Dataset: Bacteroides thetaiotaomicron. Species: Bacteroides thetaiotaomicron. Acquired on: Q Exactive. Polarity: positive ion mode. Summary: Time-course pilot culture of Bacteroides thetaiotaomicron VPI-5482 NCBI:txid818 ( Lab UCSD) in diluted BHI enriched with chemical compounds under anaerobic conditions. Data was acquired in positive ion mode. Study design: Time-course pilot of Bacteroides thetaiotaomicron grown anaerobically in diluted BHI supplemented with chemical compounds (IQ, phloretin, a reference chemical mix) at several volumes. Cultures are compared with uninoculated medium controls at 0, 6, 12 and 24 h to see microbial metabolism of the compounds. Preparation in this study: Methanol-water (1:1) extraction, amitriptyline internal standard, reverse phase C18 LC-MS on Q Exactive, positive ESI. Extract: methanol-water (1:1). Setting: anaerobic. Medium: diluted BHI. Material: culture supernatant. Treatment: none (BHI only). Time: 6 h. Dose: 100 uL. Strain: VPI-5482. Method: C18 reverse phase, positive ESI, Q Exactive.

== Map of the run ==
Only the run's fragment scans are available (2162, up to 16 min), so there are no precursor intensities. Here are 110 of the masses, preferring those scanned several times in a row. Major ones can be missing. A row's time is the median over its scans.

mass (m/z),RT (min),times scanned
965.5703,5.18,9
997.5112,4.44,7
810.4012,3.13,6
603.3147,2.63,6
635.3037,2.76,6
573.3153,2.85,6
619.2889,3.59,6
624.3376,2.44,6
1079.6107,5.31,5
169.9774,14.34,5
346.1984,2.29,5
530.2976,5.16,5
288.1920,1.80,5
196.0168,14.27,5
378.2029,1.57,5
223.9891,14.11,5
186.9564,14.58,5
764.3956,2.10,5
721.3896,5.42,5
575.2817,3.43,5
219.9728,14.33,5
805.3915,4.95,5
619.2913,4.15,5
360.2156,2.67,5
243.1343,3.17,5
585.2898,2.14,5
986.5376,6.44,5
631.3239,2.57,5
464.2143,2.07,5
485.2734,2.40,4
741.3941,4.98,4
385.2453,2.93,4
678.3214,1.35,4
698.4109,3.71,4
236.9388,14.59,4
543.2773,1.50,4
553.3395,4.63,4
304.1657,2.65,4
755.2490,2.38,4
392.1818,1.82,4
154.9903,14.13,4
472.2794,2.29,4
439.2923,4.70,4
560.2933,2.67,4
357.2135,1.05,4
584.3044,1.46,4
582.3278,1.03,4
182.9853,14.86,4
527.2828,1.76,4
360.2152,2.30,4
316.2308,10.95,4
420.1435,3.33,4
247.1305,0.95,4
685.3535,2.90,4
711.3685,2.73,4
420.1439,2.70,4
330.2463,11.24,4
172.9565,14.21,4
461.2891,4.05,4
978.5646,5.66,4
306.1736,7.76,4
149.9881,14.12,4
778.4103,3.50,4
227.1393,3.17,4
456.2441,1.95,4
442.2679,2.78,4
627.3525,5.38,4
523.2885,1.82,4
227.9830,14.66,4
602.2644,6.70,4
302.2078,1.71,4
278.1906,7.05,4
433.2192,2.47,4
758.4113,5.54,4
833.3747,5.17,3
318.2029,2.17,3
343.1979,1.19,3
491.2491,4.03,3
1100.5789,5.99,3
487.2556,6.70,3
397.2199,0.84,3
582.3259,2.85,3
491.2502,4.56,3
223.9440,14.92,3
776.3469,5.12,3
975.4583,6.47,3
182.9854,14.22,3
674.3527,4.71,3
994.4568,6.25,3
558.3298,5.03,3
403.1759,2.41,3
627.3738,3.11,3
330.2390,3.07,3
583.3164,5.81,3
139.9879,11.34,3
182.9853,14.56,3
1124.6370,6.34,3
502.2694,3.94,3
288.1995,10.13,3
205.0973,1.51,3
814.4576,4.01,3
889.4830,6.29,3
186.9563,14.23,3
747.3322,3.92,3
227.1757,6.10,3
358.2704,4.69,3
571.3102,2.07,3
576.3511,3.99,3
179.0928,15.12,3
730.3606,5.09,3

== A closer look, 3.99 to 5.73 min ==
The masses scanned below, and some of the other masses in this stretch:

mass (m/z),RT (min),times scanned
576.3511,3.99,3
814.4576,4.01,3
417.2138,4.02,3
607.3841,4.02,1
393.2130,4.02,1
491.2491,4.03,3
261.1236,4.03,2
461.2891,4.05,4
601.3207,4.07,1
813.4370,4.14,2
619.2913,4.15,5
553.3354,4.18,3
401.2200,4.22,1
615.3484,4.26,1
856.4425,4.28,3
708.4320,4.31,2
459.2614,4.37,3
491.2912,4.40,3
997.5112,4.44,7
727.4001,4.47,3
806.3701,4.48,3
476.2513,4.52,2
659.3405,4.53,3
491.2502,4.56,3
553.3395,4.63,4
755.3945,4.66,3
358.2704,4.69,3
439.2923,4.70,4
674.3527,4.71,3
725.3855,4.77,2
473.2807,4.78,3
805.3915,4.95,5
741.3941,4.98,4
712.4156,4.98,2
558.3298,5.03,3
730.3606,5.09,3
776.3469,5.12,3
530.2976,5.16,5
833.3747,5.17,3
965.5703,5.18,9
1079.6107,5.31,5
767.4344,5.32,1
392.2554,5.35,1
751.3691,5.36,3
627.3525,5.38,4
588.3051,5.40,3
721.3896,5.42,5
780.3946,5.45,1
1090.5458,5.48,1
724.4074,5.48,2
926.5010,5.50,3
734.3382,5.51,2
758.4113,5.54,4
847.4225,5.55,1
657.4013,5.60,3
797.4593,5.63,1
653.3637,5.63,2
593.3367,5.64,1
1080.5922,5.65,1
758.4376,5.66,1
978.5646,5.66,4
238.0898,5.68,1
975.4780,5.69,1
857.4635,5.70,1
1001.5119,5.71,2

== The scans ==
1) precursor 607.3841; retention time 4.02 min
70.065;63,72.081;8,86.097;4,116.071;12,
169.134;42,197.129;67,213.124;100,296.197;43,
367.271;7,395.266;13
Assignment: Tentatively CC(C)C(NC(=O)C1CCCN1)C(=O)NC(C(=O)NC(C(=O)N1CCCC1C(=O)N1CCCC1C(=O)O)C(C)C)C(C)C or a related isomer (C30H50N6O7, [M+H]+). Class: Polypeptides.
Peak assignments:
395.266 C20H35N4O4+
296.197 C15H26N3O3+
213.124 C10H17N2O3+
197.129 C10H17N2O2+
169.134 C9H17N2O+
116.071 C5H10NO2+
72.081 C4H10N+
70.065 C4H8N+

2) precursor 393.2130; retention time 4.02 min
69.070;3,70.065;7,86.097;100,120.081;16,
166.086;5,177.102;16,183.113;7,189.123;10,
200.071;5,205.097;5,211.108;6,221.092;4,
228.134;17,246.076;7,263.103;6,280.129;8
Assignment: Tentatively Leu-Asn-Phe, CC(C)CC(N)C(=O)NC(CC(N)=O)C(=O)NC(Cc1ccccc1)C(=O)O or a related isomer (C19H28N4O5, [M+H]+). Class: Polypeptides.
Ranked candidates for C19H28N4O5 [M+H]+:
Leu-Asn-Phe, CC(C)CC(N)C(=O)NC(CC(N)=O)C(=O)NC(Cc1ccccc1)C(=O)O 30%
Ile-Asn-Phe, CCC(C)C(N)C(=O)NC(CC(N)=O)C(=O)NC(Cc1ccccc1)C(=O)O 10%
none of these 60%
Peak assignments:
280.129 C13H18N3O4+ (C6H11NO lost)
263.103 C13H15N2O4+ (C6H14N2O lost)
246.076 C13H12NO4+ (C6H17N3O lost)
228.134 C10H18N3O3+ (C9H11NO2 lost)
221.092 C11H13N2O3+ (C8H16N2O2 lost)
211.108 C10H15N2O3+ (C9H14N2O2 lost)
205.097 C11H13N2O2+ (C8H16N2O3 lost)
200.071 C12H10NO2+ (C7H19N3O3 lost)
189.123 C8H17N2O3+
183.113 C9H15N2O2+
177.102 C10H13N2O+
166.086 C9H12NO2+
120.081 C8H10N+
86.097 C5H12N+
70.065 C4H8N+

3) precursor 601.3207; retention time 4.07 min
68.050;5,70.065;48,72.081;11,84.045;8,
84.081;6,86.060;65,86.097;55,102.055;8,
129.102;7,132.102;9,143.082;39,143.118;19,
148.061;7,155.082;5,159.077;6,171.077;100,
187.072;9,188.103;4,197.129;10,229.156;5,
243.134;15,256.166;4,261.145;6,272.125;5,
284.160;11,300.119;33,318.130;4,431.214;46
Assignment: Fragments with one fitting formula: 171.077 C7H11N2O3+, 159.077 C6H11N2O3+, 148.061 C5H10NO4+, 143.118 C7H15N2O+, 143.082 C6H11N2O2+, 132.102 C6H14NO2+, 129.102 C6H13N2O+, 102.055 C4H8NO2+, 86.097 C5H12N+, 86.060 C4H8NO+, 84.081 C5H10N+, 84.045 C4H6NO+, 72.081 C4H10N+, 70.065 C4H8N+, 68.050 C4H6N+. Commonly read as 86.097 (leucine or isoleucine immonium), 70.065 (proline immonium), though other structures fit. Ranked ion formulas (unconfirmed): C26H45N6O10+ 0.31.

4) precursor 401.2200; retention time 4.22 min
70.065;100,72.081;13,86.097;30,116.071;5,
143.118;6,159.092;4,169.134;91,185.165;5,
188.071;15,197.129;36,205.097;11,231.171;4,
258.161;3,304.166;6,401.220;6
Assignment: Tentatively CC(C)C(NC(=O)C1CCCN1)C(=O)NC(Cc1c[nH]c2ccccc12)C(=O)O or a related isomer (C21H28N4O4, [M+H]+).
Peak assignments:
401.220 C21H29N4O4+ (precursor)
304.166 C16H22N3O3+ (C5H7NO lost)
205.097 C11H13N2O2+ (C10H16N2O2 lost)
197.129 C10H17N2O2+
188.071 C11H10NO2+
185.165 C10H21N2O+
169.134 C9H17N2O+
159.092 C10H11N2+
143.118 C7H15N2O+
116.071 C5H10NO2+
86.097 C5H12N+
72.081 C4H10N+
70.065 C4H8N+

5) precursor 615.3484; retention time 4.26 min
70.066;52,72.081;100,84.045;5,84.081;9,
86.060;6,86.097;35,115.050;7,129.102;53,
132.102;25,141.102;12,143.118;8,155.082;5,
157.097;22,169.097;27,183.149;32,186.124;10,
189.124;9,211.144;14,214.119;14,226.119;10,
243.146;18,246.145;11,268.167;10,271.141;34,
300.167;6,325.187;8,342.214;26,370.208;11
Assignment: Fragments with one fitting formula: 169.097 C8H13N2O2+, 157.097 C7H13N2O2+, 155.082 C7H11N2O2+, 143.118 C7H15N2O+, 141.102 C7H13N2O+, 132.102 C6H14NO2+, 129.102 C6H13N2O+, 115.050 C4H7N2O2+, 86.097 C5H12N+, 86.060 C4H8NO+, 84.081 C5H10N+, 84.045 C4H6NO+, 72.081 C4H10N+, 70.066 C4H8N+. Commonly read as 86.097 (leucine or isoleucine immonium), 70.066 (proline immonium), though other structures fit.

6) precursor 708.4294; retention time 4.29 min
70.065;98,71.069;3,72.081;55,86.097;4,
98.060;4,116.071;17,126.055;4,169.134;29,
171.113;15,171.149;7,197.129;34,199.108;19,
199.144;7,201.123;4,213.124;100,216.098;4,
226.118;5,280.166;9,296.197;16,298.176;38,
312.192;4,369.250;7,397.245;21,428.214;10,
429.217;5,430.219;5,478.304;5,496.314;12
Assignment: Tentatively CC(C)C(NC(=O)C(NC(=O)C1CCCN1C(=O)C(N)C(C)O)C(C)C)C(=O)NC(C(=O)N1CCCC1C(=O)N1CCCC1C(=O)O)C(C)C or a related isomer (C34H57N7O9, [M+H]+). Class: Polypeptides.
Peak assignments:
496.314 C24H42N5O6+
428.214 C18H30N5O7+
298.176 C14H24N3O4+
296.197 C15H26N3O3+
280.166 C14H22N3O3+
226.118 C10H16N3O3+
216.098 C8H14N3O4+
213.124 C10H17N2O3+
199.144 C10H19N2O2+
199.108 C9H15N2O3+
197.129 C10H17N2O2+
171.149 C9H19N2O+
171.113 C8H15N2O2+
169.134 C9H17N2O+
116.071 C5H10NO2+
72.081 C4H10N+
70.065 C4H8N+

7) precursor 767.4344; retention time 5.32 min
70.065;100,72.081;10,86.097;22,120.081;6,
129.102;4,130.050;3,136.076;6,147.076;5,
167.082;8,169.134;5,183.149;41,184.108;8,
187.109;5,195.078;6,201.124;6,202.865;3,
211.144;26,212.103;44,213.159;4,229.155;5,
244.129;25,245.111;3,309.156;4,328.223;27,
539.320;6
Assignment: Tentative composition C35H59N8O11+.
Peak assignments:
328.223 C16H30N3O4+
244.129 C10H18N3O4+
229.155 C11H21N2O3+
212.103 C9H14N3O3+
211.144 C11H19N2O2+
201.124 C9H17N2O3+
195.078 C9H11N2O3+
187.109 C8H15N2O3+
184.108 C8H14N3O2+
183.149 C10H19N2O+
169.134 C9H17N2O+
167.082 C8H11N2O2+
147.076 C5H11N2O3+
136.076 C8H10NO+
129.102 C6H13N2O+
120.081 C8H10N+
86.097 C5H12N+
72.081 C4H10N+
70.065 C4H8N+

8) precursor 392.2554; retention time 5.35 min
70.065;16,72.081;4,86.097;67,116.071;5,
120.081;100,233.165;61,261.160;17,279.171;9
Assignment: Ion C21H34N3O4+, likely [M+H]+ of C21H33N3O4; structure open.
Ranked candidates for C21H33N3O4 [M+H]+:
Ile-Phe-Ile, CCC(C)C(N)C(=O)NC(Cc1ccccc1)C(=O)NC(C(=O)O)C(C)CC 9%
Leu-Phe-Ile, CCC(C)C(NC(=O)C(Cc1ccccc1)NC(=O)C(N)CC(C)C)C(=O)O 7%
Leu-Phe-Leu, CC(C)CC(N)C(=O)NC(Cc1ccccc1)C(=O)NC(CC(C)C)C(=O)O 5%
Ile-Phe-Leu, CCC(C)C(N)C(=O)NC(Cc1ccccc1)C(=O)NC(CC(C)C)C(=O)O 3%
none of these 76%
Peak assignments:
279.171 C15H23N2O3+ (C6H11NO lost)
261.160 C15H21N2O2+ (C6H13NO2 lost)
233.165 C14H21N2O+ (C7H13NO3 lost)
120.081 C8H10N+
116.071 C5H10NO2+
86.097 C5H12N+
70.065 C4H8N+

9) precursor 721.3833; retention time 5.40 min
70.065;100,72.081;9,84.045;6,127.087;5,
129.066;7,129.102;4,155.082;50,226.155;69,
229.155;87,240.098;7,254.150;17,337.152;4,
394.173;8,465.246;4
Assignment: Fragments with one fitting formula: 155.082 C7H11N2O2+, 129.066 C5H9N2O2+, 127.087 C6H11N2O+, 84.045 C4H6NO+, 72.081 C4H10N+, 70.065 C4H8N+. Commonly read as 70.065 (proline immonium), though other structures fit.

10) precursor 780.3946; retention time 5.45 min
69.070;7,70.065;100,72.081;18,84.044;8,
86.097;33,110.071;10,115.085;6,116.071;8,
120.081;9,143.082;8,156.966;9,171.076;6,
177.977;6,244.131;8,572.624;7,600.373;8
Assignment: Tentative composition C37H55N7NaO10+. This ion alone may not settle the call.
Peak assignments:
171.076 C7H11N2O3+
143.082 C6H11N2O2+
120.081 C8H10N+
116.071 C5H10NO2+
110.071 C5H8N3+
86.097 C5H12N+
84.044 C4H6NO+
72.081 C4H10N+
70.065 C4H8N+
69.070 C5H9+

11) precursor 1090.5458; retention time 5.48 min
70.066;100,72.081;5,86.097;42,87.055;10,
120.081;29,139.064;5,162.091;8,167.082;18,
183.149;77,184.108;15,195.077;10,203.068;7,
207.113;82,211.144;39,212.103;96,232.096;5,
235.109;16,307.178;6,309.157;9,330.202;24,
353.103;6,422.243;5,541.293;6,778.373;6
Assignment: Fragments with one fitting formula: 167.082 C8H11N2O2+, 120.081 C8H10N+, 87.055 C3H7N2O+, 86.097 C5H12N+, 72.081 C4H10N+, 70.066 C4H8N+. Commonly read as 120.081 (phenylalanine immonium), 86.097 (leucine or isoleucine immonium), 70.066 (proline immonium), though other structures fit.

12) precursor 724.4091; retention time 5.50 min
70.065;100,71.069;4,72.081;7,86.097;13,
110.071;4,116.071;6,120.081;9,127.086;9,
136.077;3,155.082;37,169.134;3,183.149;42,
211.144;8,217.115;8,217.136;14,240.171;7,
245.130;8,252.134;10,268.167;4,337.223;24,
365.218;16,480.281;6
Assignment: Fragments with one fitting formula: 155.082 C7H11N2O2+, 127.086 C6H11N2O+, 120.081 C8H10N+, 116.071 C5H10NO2+, 86.097 C5H12N+, 72.081 C4H10N+, 70.065 C4H8N+. Commonly read as 70.065 (proline immonium), though other structures fit.

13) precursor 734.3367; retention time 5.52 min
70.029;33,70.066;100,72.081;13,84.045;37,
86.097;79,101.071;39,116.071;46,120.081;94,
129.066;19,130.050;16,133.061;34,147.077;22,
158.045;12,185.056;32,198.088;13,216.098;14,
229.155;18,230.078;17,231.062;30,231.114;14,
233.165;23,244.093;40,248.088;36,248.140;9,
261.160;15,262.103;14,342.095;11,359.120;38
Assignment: Ion C33H48N7O12+, likely [M+H]+ of C33H47N7O12; structure open.
Peak assignments:
359.120 C13H19N4O8+
342.095 C14H12N7O4+
262.103 C9H16N3O6+
261.160 C15H21N2O2+
248.140 C13H18N3O2+
248.088 C8H14N3O6+
244.093 C9H14N3O5+
233.165 C14H21N2O+
231.114 C13H15N2O2+
231.062 C8H11N2O6+
230.078 C8H12N3O5+
229.155 C11H21N2O3+
216.098 C8H14N3O4+
198.088 C8H12N3O3+
185.056 C7H9N2O4+
158.045 C6H8NO4+
147.077 C5H11N2O3+
133.061 C4H9N2O3+
130.050 C5H8NO3+
129.066 C5H9N2O2+
120.081 C8H10N+
116.071 C5H10NO2+
101.071 C4H9N2O+
86.097 C5H12N+
84.045 C4H6NO+
72.081 C4H10N+
70.066 C4H8N+
70.029 C3H4NO+

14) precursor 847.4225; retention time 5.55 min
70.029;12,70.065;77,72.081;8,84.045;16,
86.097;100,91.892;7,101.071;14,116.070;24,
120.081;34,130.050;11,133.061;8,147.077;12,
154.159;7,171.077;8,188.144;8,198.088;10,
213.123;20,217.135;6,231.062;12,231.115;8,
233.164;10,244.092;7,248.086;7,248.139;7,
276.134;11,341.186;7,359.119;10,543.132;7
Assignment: Ion C39H59N8O13+, likely [M+H]+ of C39H58N8O13; structure open.
Peak assignments:
543.132 C19H23N6O13+
341.186 C20H25N2O3+
276.134 C14H18N3O3+
248.139 C13H18N3O2+
244.092 C9H14N3O5+
233.164 C12H19N5+•
217.135 C13H17N2O+
213.123 C10H17N2O3+
198.088 C8H12N3O3+
188.144 C13H18N+
171.077 C7H11N2O3+
154.159 C10H20N+
147.077 C5H11N2O3+
133.061 C4H9N2O3+
130.050 C5H8NO3+
120.081 C8H10N+
116.070 C5H10NO2+
101.071 C4H9N2O+
86.097 C5H12N+
84.045 C4H6NO+
72.081 C4H10N+
70.065 C4H8N+
70.029 C3H4NO+

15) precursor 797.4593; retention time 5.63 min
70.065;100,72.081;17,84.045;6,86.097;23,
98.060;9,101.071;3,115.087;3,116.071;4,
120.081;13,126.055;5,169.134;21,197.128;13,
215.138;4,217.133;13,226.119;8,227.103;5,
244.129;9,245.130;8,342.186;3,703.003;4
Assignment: Ion C40H61N8O9+, likely [M+H]+ of C40H60N8O9; structure open.
Ranked candidates for C40H60N8O9 [M+H]+:
CC(C)CC(NC(=O)C(Cc1ccccc1)NC(=O)C1CCCN1C(=O)C1CCCN1C(=O)C(N)C(C)C)C(=O)NC(CCC(N)=O)C(=O)N1CCCC1C(=O)O 48%
none of these 52%
Peak assignments:
245.130 C14H17N2O2+
244.129 C10H18N3O4+
227.103 C10H15N2O4+
226.119 C10H16N3O3+
217.133 C13H17N2O+
197.128 C10H17N2O2+
169.134 C9H17N2O+
126.055 C6H8NO2+
120.081 C8H10N+
116.071 C5H10NO2+
98.060 C5H8NO+
86.097 C5H12N+
84.045 C4H6NO+
72.081 C4H10N+
70.065 C4H8N+

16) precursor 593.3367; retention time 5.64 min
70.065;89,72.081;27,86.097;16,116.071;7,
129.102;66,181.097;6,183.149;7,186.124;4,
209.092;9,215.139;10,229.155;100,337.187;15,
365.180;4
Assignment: Fragments with one fitting formula: 129.102 C6H13N2O+, 116.071 C5H10NO2+, 86.097 C5H12N+, 72.081 C4H10N+, 70.065 C4H8N+. Commonly read as 86.097 (leucine or isoleucine immonium), 70.065 (proline immonium), though other structures fit. Ranked ion formulas (unconfirmed): C30H49N4O6S+ 0.12.

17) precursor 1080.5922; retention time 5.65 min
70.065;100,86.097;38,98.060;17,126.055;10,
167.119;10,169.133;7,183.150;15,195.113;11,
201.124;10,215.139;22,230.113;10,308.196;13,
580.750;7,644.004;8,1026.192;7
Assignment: Fragments with one fitting formula: 167.119 C9H15N2O+, 126.055 C6H8NO2+, 98.060 C5H8NO+, 86.097 C5H12N+, 70.065 C4H8N+. Commonly read as 86.097 (leucine or isoleucine immonium), 70.065 (proline immonium), though other structures fit.

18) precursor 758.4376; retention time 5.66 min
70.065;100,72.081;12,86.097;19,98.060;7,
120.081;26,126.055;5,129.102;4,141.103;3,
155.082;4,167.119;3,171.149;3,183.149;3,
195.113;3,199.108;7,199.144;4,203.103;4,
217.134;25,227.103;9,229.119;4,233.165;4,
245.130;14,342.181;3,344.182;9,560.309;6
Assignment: Fragments with one fitting formula: 126.055 C6H8NO2+, 120.081 C8H10N+, 98.060 C5H8NO+, 86.097 C5H12N+, 72.081 C4H10N+, 70.065 C4H8N+. Commonly read as 120.081 (phenylalanine immonium), 86.097 (leucine or isoleucine immonium), 70.065 (proline immonium), though other structures fit.

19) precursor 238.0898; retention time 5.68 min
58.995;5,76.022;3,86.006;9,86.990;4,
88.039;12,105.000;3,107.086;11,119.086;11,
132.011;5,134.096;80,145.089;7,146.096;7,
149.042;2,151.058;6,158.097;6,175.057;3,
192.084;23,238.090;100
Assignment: Tentatively 2-(3,4-dimethylphenyl)-1,3-thiazolidine-4-carboxylic acid, Cc1ccc(C2NC(C(=O)O)CS2)cc1C or a related isomer (C12H15NO2S, [M+H]+). Class: Carboxylic acids and derivatives.
Peak assignments:
238.090 C12H16NO2S+ (precursor)
192.084 C11H14NS+ (CH2O2 lost)
175.057 C11H11S+ (CH5NO2 lost)
158.097 C11H12N+ (CH4O2S lost)
151.058 C9H11S+ (C3H5NO2 lost)
146.096 C10H12N+ (C2H4O2S lost)
134.096 C9H12N+ (C3H4O2S lost)
132.011 C4H6NO2S+ (C8H10 lost)
119.086 C9H11+ (C3H5NO2S lost)
107.086 C8H11+ (C4H5NO2S lost)
88.039 C3H6NO2+ (C9H10S lost)
86.990 C3H3OS+ (C9H13NO lost)
86.006 C3H4NS+ (C9H12O2 lost)
58.995 C2H3S+ (C10H13NO2 lost)

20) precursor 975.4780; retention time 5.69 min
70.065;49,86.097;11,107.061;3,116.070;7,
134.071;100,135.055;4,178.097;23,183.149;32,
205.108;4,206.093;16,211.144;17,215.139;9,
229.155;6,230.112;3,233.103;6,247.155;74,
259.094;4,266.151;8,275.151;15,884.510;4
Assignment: Fragments with one fitting formula: 134.071 C7H8N3+, 116.070 C5H10NO2+, 86.097 C5H12N+, 70.065 C4H8N+. Commonly read as 70.065 (proline immonium), though other structures fit.

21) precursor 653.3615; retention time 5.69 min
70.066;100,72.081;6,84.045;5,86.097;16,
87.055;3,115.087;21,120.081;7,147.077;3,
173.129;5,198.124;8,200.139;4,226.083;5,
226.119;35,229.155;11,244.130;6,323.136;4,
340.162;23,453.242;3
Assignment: Ion C29H49N8O9+, likely [M+H]+ of C29H48N8O9; structure open.
Peak assignments:
340.162 C14H22N5O5+
244.130 C10H18N3O4+
229.155 C11H21N2O3+
226.119 C10H16N3O3+
226.083 C9H12N3O4+
200.139 C9H18N3O2+
198.124 C9H16N3O2+
173.129 C8H17N2O2+
120.081 C8H10N+
115.087 C5H11N2O+
86.097 C5H12N+
84.045 C4H6NO+
72.081 C4H10N+
70.066 C4H8N+

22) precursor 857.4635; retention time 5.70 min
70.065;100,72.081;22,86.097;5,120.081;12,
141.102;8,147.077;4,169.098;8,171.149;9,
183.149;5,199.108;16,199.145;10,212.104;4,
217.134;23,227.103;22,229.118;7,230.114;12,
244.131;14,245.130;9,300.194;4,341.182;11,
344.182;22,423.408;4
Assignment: Fragments with one fitting formula: 171.149 C9H19N2O+, 169.098 C8H13N2O2+, 141.102 C7H13N2O+, 120.081 C8H10N+, 86.097 C5H12N+, 72.081 C4H10N+, 70.065 C4H8N+. Commonly read as 70.065 (proline immonium), though other structures fit.

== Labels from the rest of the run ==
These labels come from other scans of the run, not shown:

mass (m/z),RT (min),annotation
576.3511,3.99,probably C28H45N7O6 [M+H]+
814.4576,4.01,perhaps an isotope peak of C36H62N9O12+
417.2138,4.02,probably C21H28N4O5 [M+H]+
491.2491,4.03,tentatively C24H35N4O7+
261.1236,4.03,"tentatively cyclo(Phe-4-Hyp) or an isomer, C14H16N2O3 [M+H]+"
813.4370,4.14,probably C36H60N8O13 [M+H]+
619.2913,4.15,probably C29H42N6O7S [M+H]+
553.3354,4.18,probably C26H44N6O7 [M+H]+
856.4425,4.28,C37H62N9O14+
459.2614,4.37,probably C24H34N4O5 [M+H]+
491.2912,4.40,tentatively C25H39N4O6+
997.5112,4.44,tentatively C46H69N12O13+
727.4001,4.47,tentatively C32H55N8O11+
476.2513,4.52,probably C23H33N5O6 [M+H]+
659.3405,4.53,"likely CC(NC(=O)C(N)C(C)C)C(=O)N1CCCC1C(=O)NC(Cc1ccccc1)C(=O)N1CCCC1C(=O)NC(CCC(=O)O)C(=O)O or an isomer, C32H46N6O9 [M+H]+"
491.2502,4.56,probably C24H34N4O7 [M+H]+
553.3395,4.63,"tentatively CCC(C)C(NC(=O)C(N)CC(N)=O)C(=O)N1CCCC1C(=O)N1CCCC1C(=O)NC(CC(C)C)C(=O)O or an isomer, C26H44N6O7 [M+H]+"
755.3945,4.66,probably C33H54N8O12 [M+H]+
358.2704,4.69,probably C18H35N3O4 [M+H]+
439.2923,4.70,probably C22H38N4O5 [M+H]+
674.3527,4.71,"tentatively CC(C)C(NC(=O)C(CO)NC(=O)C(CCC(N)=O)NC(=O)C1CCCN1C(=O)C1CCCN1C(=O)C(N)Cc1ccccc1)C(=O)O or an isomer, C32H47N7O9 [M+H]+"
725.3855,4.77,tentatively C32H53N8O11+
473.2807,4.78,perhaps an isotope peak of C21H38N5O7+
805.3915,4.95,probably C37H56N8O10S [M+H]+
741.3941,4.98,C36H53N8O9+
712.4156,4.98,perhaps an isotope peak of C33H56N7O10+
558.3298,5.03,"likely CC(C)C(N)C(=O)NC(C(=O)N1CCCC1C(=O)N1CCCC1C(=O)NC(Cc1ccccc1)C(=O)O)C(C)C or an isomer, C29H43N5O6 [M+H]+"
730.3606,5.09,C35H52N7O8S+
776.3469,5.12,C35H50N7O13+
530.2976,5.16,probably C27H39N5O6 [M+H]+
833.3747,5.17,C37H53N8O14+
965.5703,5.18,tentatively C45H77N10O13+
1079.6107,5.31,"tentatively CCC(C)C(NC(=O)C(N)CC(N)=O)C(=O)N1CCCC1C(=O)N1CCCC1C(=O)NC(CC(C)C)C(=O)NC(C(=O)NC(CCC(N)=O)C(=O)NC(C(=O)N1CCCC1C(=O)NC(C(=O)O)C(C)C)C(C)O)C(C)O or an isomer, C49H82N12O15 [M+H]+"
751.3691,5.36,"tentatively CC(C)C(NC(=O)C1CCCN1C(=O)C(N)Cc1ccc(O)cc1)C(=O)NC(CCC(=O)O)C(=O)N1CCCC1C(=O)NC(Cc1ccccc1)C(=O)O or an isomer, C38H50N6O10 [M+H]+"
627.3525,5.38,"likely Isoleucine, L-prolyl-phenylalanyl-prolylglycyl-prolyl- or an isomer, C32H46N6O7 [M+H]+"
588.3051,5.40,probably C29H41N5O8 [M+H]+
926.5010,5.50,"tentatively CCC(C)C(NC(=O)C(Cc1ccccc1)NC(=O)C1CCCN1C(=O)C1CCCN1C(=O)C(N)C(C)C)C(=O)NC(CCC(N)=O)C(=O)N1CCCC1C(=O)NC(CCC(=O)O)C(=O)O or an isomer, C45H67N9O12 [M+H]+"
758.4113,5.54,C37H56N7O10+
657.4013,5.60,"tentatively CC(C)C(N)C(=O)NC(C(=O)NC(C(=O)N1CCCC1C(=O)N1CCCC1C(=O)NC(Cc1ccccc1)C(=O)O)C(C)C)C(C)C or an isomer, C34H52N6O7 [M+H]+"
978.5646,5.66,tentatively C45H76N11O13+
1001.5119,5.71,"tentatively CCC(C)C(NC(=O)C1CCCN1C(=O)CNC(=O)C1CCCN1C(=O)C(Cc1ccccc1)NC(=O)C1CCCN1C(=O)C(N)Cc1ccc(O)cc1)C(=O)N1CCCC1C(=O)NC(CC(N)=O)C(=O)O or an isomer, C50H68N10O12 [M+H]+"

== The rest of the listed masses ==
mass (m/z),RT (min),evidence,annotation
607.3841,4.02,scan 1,"tentatively CC(C)C(NC(=O)C1CCCN1)C(=O)NC(C(=O)NC(C(=O)N1CCCC1C(=O)N1CCCC1C(=O)O)C(C)C)C(C)C or an isomer, C30H50N6O7 [M+H]+"
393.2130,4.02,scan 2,"tentatively Leu-Asn-Phe or an isomer, C19H28N4O5 [M+H]+"
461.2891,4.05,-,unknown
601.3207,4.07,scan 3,unknown
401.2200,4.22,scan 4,"tentatively CC(C)C(NC(=O)C1CCCN1)C(=O)NC(Cc1c[nH]c2ccccc12)C(=O)O or an isomer, C21H28N4O4 [M+H]+"
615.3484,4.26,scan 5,unknown
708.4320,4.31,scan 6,"tentatively CC(C)C(NC(=O)C(NC(=O)C1CCCN1C(=O)C(N)C(C)O)C(C)C)C(=O)NC(C(=O)N1CCCC1C(=O)N1CCCC1C(=O)O)C(C)C or an isomer, C34H57N7O9 [M+H]+"
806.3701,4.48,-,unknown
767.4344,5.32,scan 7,tentatively C35H59N8O11+
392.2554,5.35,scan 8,probably C21H33N3O4 [M+H]+
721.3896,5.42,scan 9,unknown
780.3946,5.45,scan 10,tentatively C37H55N7NaO10+
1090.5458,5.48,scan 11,unknown
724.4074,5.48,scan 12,unknown
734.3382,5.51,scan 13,probably C33H47N7O12 [M+H]+
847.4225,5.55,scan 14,probably C39H58N8O13 [M+H]+
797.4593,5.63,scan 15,probably C40H60N8O9 [M+H]+
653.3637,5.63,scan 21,probably C29H48N8O9 [M+H]+
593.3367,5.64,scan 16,unknown
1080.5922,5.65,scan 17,unknown
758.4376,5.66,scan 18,unknown
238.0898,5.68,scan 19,"tentatively 2-(3,4-dimethylphenyl)-1,3-thiazolidine-4-carboxylic acid or an isomer, C12H15NO2S [M+H]+"
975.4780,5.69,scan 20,unknown
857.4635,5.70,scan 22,unknown